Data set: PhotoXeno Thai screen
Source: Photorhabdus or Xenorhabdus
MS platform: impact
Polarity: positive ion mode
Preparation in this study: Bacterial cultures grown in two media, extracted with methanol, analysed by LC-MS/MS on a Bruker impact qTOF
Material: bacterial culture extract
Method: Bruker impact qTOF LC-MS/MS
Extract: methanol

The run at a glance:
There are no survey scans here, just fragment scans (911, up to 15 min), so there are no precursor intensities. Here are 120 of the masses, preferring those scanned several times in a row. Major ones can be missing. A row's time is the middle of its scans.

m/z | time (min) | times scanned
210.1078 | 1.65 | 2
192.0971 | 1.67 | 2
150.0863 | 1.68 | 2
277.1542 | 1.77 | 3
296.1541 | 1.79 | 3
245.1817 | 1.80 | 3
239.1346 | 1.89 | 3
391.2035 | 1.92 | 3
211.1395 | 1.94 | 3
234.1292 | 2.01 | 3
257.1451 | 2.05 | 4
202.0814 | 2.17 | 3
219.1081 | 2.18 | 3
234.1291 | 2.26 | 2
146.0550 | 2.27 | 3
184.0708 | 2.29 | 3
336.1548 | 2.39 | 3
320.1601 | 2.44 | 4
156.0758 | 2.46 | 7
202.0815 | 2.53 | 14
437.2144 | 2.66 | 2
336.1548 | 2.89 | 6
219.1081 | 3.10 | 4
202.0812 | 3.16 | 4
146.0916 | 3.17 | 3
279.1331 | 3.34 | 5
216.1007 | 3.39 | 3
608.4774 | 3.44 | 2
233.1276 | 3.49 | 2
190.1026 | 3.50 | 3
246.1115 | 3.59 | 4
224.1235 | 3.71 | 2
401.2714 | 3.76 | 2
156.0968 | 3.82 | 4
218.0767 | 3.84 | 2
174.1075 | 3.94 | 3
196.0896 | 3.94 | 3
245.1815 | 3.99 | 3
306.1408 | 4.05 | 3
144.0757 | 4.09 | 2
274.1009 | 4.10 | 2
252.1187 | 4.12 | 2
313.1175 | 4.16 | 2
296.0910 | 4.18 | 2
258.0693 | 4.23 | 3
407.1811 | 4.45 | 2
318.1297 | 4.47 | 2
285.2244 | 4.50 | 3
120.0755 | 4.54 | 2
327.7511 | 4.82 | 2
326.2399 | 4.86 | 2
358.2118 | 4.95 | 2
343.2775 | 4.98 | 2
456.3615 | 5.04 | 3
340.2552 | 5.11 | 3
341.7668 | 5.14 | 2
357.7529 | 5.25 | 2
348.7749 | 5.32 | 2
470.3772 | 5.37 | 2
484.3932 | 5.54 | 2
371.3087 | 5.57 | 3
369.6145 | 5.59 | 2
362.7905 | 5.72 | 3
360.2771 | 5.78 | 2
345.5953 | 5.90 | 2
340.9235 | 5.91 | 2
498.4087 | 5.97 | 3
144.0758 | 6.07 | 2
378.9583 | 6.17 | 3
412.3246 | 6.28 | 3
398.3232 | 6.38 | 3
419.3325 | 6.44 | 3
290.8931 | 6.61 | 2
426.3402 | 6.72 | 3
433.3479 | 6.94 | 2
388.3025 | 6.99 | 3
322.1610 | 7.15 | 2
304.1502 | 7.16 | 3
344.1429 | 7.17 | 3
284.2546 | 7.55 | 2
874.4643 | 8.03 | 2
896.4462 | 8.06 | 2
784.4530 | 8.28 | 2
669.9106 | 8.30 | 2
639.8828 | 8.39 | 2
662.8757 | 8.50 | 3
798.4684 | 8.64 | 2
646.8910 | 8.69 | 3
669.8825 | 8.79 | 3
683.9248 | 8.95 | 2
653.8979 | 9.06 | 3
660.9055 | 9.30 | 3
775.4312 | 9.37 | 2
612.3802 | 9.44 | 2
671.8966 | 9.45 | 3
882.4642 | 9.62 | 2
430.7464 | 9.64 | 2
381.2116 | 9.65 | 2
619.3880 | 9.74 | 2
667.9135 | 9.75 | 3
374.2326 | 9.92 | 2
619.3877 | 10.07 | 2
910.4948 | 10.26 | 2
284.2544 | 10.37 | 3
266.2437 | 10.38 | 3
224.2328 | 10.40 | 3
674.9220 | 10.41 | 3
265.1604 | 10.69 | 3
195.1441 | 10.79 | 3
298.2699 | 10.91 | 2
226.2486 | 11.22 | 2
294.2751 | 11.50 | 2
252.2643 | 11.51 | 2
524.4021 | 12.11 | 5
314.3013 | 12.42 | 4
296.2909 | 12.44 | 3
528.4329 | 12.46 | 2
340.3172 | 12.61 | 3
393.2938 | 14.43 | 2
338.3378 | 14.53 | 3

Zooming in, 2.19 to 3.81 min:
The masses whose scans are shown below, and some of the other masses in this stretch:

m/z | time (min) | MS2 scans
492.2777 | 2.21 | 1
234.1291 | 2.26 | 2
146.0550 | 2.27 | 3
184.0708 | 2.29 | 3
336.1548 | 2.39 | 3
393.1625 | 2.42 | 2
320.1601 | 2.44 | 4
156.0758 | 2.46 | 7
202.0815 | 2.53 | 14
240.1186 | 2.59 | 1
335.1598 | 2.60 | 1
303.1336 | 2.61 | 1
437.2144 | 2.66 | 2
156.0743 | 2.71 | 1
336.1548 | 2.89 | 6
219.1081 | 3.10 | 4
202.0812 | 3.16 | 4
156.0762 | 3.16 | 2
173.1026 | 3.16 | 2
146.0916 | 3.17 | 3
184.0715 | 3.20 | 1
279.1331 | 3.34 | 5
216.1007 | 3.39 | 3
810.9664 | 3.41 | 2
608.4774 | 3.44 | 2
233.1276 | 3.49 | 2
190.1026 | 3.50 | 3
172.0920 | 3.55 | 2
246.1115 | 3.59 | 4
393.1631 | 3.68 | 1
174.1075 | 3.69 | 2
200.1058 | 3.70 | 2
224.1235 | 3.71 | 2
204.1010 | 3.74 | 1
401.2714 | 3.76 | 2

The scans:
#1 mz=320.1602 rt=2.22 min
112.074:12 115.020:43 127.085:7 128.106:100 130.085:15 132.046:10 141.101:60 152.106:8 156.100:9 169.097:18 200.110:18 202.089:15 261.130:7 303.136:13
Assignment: Best ion formula, uncertain: C13H26N3O4S+. (p = 0.59).
Peak assignments:
  112.074: C6H10NO+
  115.020: C5H7OS+
  127.085: C6H11N2O+
  128.106: C7H14NO+
  130.085: C6H12NO2+
  132.046: C5H10NOS+
  141.101: C7H13N2O+
  152.106: C9H14NO+
  156.100: C8H14NO2+
  169.097: C8H13N2O2+
  200.110: C10H18NOS+
  202.089: C9H16NO2S+
  303.136: C13H23N2O4S+ (loss of NH3)

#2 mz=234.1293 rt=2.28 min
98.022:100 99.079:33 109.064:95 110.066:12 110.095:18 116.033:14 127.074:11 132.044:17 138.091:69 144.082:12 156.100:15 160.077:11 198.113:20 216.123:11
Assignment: Likely formula C10H19NO5 ([M+H]+, ion C10H20NO5+). A better scan would help confirm this. (p = 0.83).
Ranked candidates for C10H19NO5 [M+H]+:
  CC(O)C(C)(C)C(O)C(=O)NCCC(=O)O, p=19%
  something else, p=81%
Peak assignments:
  98.022: C4H4NO2+
  99.079: C6H11O+
  109.064: C7H9O+
  110.095: C7H12N+
  116.033: C4H6NO3+
  127.074: C7H11O2+
  132.044: C8H6NO+
  138.091: C8H12NO+
  144.082: C10H10N+
  156.100: C8H14NO2+ (loss of C2H6O3)
  198.113: C10H16NO3+ (loss of 2 H2O)
  216.123: C10H18NO4+ (loss of H2O)

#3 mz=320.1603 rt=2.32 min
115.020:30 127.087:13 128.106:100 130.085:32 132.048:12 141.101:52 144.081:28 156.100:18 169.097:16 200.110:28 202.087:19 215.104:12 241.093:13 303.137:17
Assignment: Best ion formula, uncertain: C13H26N3O4S+. (p = 0.59).
Peak assignments:
  115.020: C5H7OS+
  127.087: C6H11N2O+
  128.106: C7H14NO+
  130.085: C6H12NO2+
  132.048: C5H10NOS+
  141.101: C7H13N2O+
  144.081: C10H10N+
  156.100: C8H14NO2+
  169.097: C8H13N2O2+
  200.110: C10H18NOS+
  202.087: C9H16NO2S+
  215.104: C9H15N2O4+
  303.137: C13H23N2O4S+ (loss of NH3)

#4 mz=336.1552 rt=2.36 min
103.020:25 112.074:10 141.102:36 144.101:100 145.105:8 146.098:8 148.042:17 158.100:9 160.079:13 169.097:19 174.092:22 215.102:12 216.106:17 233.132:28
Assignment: Candidate ion formulas, none certain: C13H26N3O5S+, score 0.11.

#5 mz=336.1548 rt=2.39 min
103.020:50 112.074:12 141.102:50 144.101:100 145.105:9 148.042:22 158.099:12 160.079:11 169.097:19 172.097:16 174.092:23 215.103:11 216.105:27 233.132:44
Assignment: Candidate ion formulas, none certain: C13H26N3O5S+, score 0.40.

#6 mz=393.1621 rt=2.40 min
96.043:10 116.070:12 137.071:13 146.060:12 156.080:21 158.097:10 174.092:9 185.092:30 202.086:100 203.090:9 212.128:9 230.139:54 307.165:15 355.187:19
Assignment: Candidate ion formulas, none certain: C19H25N2O7+, score 0.10. Mass differences fit C3H2O3 to 307.165. Low-mass fragments fit 116.070 C5H10NO2+.

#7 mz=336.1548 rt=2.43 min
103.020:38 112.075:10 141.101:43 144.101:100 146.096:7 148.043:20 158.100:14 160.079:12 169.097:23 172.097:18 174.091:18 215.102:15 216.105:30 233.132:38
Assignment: Candidate ion formulas, none certain: C13H26N3O5S+, score 0.41.

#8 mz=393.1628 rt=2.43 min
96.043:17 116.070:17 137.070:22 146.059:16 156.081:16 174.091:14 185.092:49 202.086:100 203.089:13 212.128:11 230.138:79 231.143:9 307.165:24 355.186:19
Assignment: Candidate ion formulas, none certain: C19H25N2O7+, score 0.14. Mass differences fit C3H2O3 to 307.165. Low-mass fragments fit 116.070 C5H10NO2+.

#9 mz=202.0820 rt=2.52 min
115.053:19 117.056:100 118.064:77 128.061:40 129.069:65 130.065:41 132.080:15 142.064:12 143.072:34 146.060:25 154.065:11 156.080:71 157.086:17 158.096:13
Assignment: Likely formula C12H11NO2 ([M+H]+, ion C12H12NO2+). (p = 0.80).
Peak assignments:
  115.053: C9H7+ (loss of C3H5NO2)
  118.064: C8H8N+ (loss of C4H4O2)
  129.069: C10H9+ (loss of C2H3NO2)
  130.065: C9H8N+ (loss of C3H4O2)
  132.080: C9H10N+ (loss of C3H2O2)
  142.064: C10H8N+ (loss of C2H4O2)
  146.060: C9H8NO+ (loss of C3H4O)
  154.065: C11H8N+ (loss of CH4O2)
  156.080: C11H10N+ (loss of CH2O2)
  158.096: C11H12N+ (loss of CO2)

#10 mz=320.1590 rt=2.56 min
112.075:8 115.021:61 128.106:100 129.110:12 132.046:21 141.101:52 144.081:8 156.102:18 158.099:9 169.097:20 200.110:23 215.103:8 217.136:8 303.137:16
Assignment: Best ion formula, uncertain: C13H26N3O4S+. (p = 0.59).
Peak assignments:
  112.075: C6H10NO+
  115.021: C5H7OS+
  128.106: C7H14NO+
  141.101: C7H13N2O+
  144.081: C10H10N+
  156.102: C8H14NO2+
  158.099: C8H16NS+
  169.097: C8H13N2O2+
  200.110: C10H18NOS+
  215.103: C9H15N2O4+
  217.136: C10H21N2OS+
  303.137: C13H23N2O4S+ (loss of NH3)

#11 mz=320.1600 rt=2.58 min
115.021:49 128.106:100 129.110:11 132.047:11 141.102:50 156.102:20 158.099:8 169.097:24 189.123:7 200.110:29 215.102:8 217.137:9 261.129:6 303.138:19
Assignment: Best ion formula, uncertain: C13H26N3O4S+. (p = 0.59).
Peak assignments:
  115.021: C5H7OS+
  128.106: C7H14NO+
  132.047: C5H10NOS+
  141.102: C7H13N2O+
  156.102: C8H14NO2+
  158.099: C8H16NS+
  169.097: C8H13N2O2+
  189.123: C8H17N2O3+
  200.110: C10H18NOS+
  215.102: C9H15N2O4+
  217.137: C10H21N2OS+
  303.138: C13H23N2O4S+ (loss of NH3)

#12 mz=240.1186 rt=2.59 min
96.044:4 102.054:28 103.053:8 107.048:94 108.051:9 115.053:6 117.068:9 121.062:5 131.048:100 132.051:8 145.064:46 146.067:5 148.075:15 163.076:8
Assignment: Candidate ion formulas, none certain: C12H18NO4+, score 0.15. Low-mass fragments fit 102.054 C4H8NO2+.

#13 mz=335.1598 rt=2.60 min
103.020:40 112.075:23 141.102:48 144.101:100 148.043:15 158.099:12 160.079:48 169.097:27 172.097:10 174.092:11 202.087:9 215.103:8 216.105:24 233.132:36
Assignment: Candidate ion formulas, none certain: C14H27N2O5S+, score 0.31.

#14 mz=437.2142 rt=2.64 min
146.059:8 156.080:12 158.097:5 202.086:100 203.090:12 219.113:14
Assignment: Best ion formula, uncertain: C24H29N4O4+. (p = 0.51).
Peak assignments:
  146.059: C9H8NO+
  156.080: C11H10N+
  158.097: C11H12N+
  202.086: C12H12NO2+
  219.113: C12H15N2O2+

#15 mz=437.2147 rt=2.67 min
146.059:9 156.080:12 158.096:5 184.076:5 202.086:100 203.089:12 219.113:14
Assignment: Best ion formula, uncertain: C24H29N4O4+. (p = 0.51).
Peak assignments:
  146.059: C9H8NO+
  156.080: C11H10N+
  158.096: C11H12N+
  184.076: C12H10NO+
  202.086: C12H12NO2+

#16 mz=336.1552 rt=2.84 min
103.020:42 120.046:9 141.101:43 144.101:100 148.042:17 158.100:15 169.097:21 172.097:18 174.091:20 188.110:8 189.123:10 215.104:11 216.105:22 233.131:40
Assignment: Candidate ion formulas, none certain: C13H26N3O5S+, score 0.09.

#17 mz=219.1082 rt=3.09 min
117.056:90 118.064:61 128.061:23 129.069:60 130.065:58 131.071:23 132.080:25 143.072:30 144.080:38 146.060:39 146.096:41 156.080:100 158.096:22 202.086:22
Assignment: Likely formula C12H14N2O2 ([M+H]+, ion C12H15N2O2+). (p = 0.72).
Peak assignments:
  118.064: C8H8N+
  129.069: C10H9+ (loss of C2H6N2O2)
  130.065: C9H8N+ (loss of C3H7NO2)
  132.080: C9H10N+ (loss of C3H5NO2)
  144.080: C10H10N+ (loss of C2H5NO2)
  146.060: C9H8NO+ (loss of C3H7NO)
  146.096: C10H12N+ (loss of C2H3NO2)
  156.080: C11H10N+ (loss of CH5NO2)
  158.096: C11H12N+ (loss of CH3NO2)
  202.086: C12H12NO2+ (loss of NH3)

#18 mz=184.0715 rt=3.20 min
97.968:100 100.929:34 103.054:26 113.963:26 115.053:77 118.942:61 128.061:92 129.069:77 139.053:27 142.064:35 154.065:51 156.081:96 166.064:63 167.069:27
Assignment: Best ion formula, uncertain: C12H10NO+.

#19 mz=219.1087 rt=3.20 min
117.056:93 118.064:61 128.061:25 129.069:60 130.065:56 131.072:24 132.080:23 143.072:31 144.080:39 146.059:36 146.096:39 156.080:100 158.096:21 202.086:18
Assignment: Likely formula C12H14N2O2 ([M+H]+, ion C12H15N2O2+). (p = 0.75). Likely class: Indoles and derivatives.
Peak assignments:
  118.064: C8H8N+
  129.069: C10H9+ (loss of C2H6N2O2)
  130.065: C9H8N+ (loss of C3H7NO2)
  132.080: C9H10N+ (loss of C3H5NO2)
  144.080: C10H10N+ (loss of C2H5NO2)
  146.059: C9H8NO+ (loss of C3H7NO)
  146.096: C10H12N+ (loss of C2H3NO2)
  156.080: C11H10N+ (loss of CH5NO2)
  158.096: C11H12N+ (loss of CH3NO2)
  202.086: C12H12NO2+ (loss of NH3)

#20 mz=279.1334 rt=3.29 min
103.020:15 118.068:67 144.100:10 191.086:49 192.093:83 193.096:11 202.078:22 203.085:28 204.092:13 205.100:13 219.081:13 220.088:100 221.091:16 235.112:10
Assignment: Candidate ion formulas, none certain: C11H23N2O4S+, score 0.22.

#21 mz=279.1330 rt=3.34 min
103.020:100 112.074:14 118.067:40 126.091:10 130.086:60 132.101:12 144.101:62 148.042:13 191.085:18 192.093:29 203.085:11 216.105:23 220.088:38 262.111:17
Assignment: Unknown.

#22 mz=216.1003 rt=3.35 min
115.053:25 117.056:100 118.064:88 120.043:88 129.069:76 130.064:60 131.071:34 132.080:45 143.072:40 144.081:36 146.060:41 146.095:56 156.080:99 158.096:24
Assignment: The ion is C13H14NO2+. (p = 0.91).
Peak assignments:
  115.053: C9H7+
  118.064: C8H8N+ (loss of C5H6O2)
  120.043: C7H6NO+ (loss of C6H8O)
  129.069: C10H9+ (loss of C3H5NO2)
  130.064: C9H8N+ (loss of C4H6O2)
  132.080: C9H10N+ (loss of C4H4O2)
  144.081: C10H10N+ (loss of C3H4O2)
  146.060: C9H8NO+ (loss of C4H6O)
  146.095: C10H12N+ (loss of C3H2O2)
  156.080: C11H10N+ (loss of C2H4O2)
  158.096: C11H12N+ (loss of C2H2O2)

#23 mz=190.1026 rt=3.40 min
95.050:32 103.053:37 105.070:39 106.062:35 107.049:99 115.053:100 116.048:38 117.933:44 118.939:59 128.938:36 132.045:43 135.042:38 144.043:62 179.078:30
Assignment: No confident match or formula.

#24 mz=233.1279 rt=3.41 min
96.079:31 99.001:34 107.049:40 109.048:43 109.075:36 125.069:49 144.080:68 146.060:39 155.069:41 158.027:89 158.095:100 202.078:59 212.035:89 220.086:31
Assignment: Best ion formula, uncertain: C13H17N2O2+. Another ion of the same compound would help confirm this. Much of the strong signal is not assigned to this ion.

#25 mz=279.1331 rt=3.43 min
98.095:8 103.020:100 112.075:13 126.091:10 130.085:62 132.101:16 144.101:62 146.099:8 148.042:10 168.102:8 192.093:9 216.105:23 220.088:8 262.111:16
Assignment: Candidate ion formulas, none certain: C11H23N2O4S+, score 0.09. Low-mass fragments fit 98.095 C6H12N+.

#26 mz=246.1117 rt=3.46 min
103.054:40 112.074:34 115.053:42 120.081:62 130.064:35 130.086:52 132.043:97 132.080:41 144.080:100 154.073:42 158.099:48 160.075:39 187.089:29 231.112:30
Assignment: Best ion formula, uncertain: C14H16NO3+. (p = 0.57).
Peak assignments:
  103.054: C8H7+
  112.074: C6H10NO+
  115.053: C9H7+
  120.081: C8H10N+
  130.064: C9H8N+
  130.086: C6H12NO2+
  132.043: C8H6NO+
  132.080: C9H10N+
  144.080: C10H10N+
  160.075: C10H10NO+ (loss of C4H6O2)

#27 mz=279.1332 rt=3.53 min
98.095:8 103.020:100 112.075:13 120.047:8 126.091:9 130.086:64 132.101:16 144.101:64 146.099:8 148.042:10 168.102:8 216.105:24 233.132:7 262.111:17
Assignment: Candidate ion formulas, none certain: C11H23N2O4S+, score 0.44. Low-mass fragments fit 98.095 C6H12N+.

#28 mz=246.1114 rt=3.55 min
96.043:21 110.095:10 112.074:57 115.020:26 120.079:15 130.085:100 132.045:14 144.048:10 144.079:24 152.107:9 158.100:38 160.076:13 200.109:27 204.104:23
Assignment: Best ion formula, uncertain: C14H16NO3+. A better scan would help confirm this. (p = 0.90).
Peak assignments:
  96.043: C5H6NO+
  110.095: C7H12N+
  112.074: C6H10NO+
  120.079: C8H10N+
  130.085: C6H12NO2+
  132.045: C8H6NO+
  144.079: C10H10N+
  160.076: C10H10NO+ (loss of C4H6O2)

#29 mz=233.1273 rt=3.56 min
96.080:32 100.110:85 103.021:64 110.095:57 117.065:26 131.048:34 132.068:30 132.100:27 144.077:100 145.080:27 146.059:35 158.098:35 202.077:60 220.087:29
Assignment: Low-mass fragments fit 100.110 C6H14N+.

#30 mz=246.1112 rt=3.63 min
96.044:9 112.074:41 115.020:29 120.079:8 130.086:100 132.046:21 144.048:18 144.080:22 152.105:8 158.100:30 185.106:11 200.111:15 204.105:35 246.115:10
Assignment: The ion is C14H16NO3+. A better scan would help confirm this. (p = 0.92).
Peak assignments:
  96.044: C5H6NO+
  112.074: C6H10NO+
  120.079: C8H10N+
  130.086: C6H12NO2+
  144.080: C10H10N+

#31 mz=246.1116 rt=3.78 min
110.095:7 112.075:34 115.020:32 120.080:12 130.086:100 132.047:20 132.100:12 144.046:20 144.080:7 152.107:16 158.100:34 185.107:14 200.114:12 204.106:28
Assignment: Best ion formula, uncertain: C14H16NO3+. A better scan would help confirm this.

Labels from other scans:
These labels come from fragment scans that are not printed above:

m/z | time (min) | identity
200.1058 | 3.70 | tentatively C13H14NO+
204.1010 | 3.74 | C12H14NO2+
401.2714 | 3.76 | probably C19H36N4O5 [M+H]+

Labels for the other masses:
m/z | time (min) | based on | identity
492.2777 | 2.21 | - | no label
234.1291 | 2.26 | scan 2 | probably C10H19NO5 [M+H]+
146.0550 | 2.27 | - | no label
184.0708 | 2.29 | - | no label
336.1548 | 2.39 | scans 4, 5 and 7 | no label
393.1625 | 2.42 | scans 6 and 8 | no label
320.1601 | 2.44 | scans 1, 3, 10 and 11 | tentatively C13H26N3O4S+
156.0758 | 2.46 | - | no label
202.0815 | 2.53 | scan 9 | probably C12H11NO2 [M+H]+
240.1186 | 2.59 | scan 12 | no label
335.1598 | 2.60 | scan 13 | no label
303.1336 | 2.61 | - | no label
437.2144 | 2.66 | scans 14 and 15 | tentatively C24H29N4O4+
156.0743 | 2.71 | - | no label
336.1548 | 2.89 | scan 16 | no label
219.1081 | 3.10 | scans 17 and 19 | probably C12H14N2O2 [M+H]+
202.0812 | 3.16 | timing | probably [M+H-NH3]+ of the molecule that gives 219.1081 (C12H14N2O2)
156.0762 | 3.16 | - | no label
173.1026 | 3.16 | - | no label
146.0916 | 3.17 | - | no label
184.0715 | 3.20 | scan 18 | tentatively C12H10NO+
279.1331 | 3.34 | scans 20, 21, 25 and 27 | no label
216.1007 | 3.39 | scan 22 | C13H14NO2+
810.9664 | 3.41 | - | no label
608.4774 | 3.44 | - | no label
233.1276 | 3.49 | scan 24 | tentatively C13H17N2O2+ (the spectrum may be mixed)
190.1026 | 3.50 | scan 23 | no label
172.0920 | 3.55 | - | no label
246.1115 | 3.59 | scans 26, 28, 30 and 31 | tentatively C14H16NO3+
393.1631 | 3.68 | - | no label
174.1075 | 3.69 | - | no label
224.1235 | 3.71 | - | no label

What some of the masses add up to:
- At 3.10 min, 2 masses probably come from one molecule, C12H14N2O2: 219.1081 [M+H]+ and 202.0812 [M+H-NH3]+.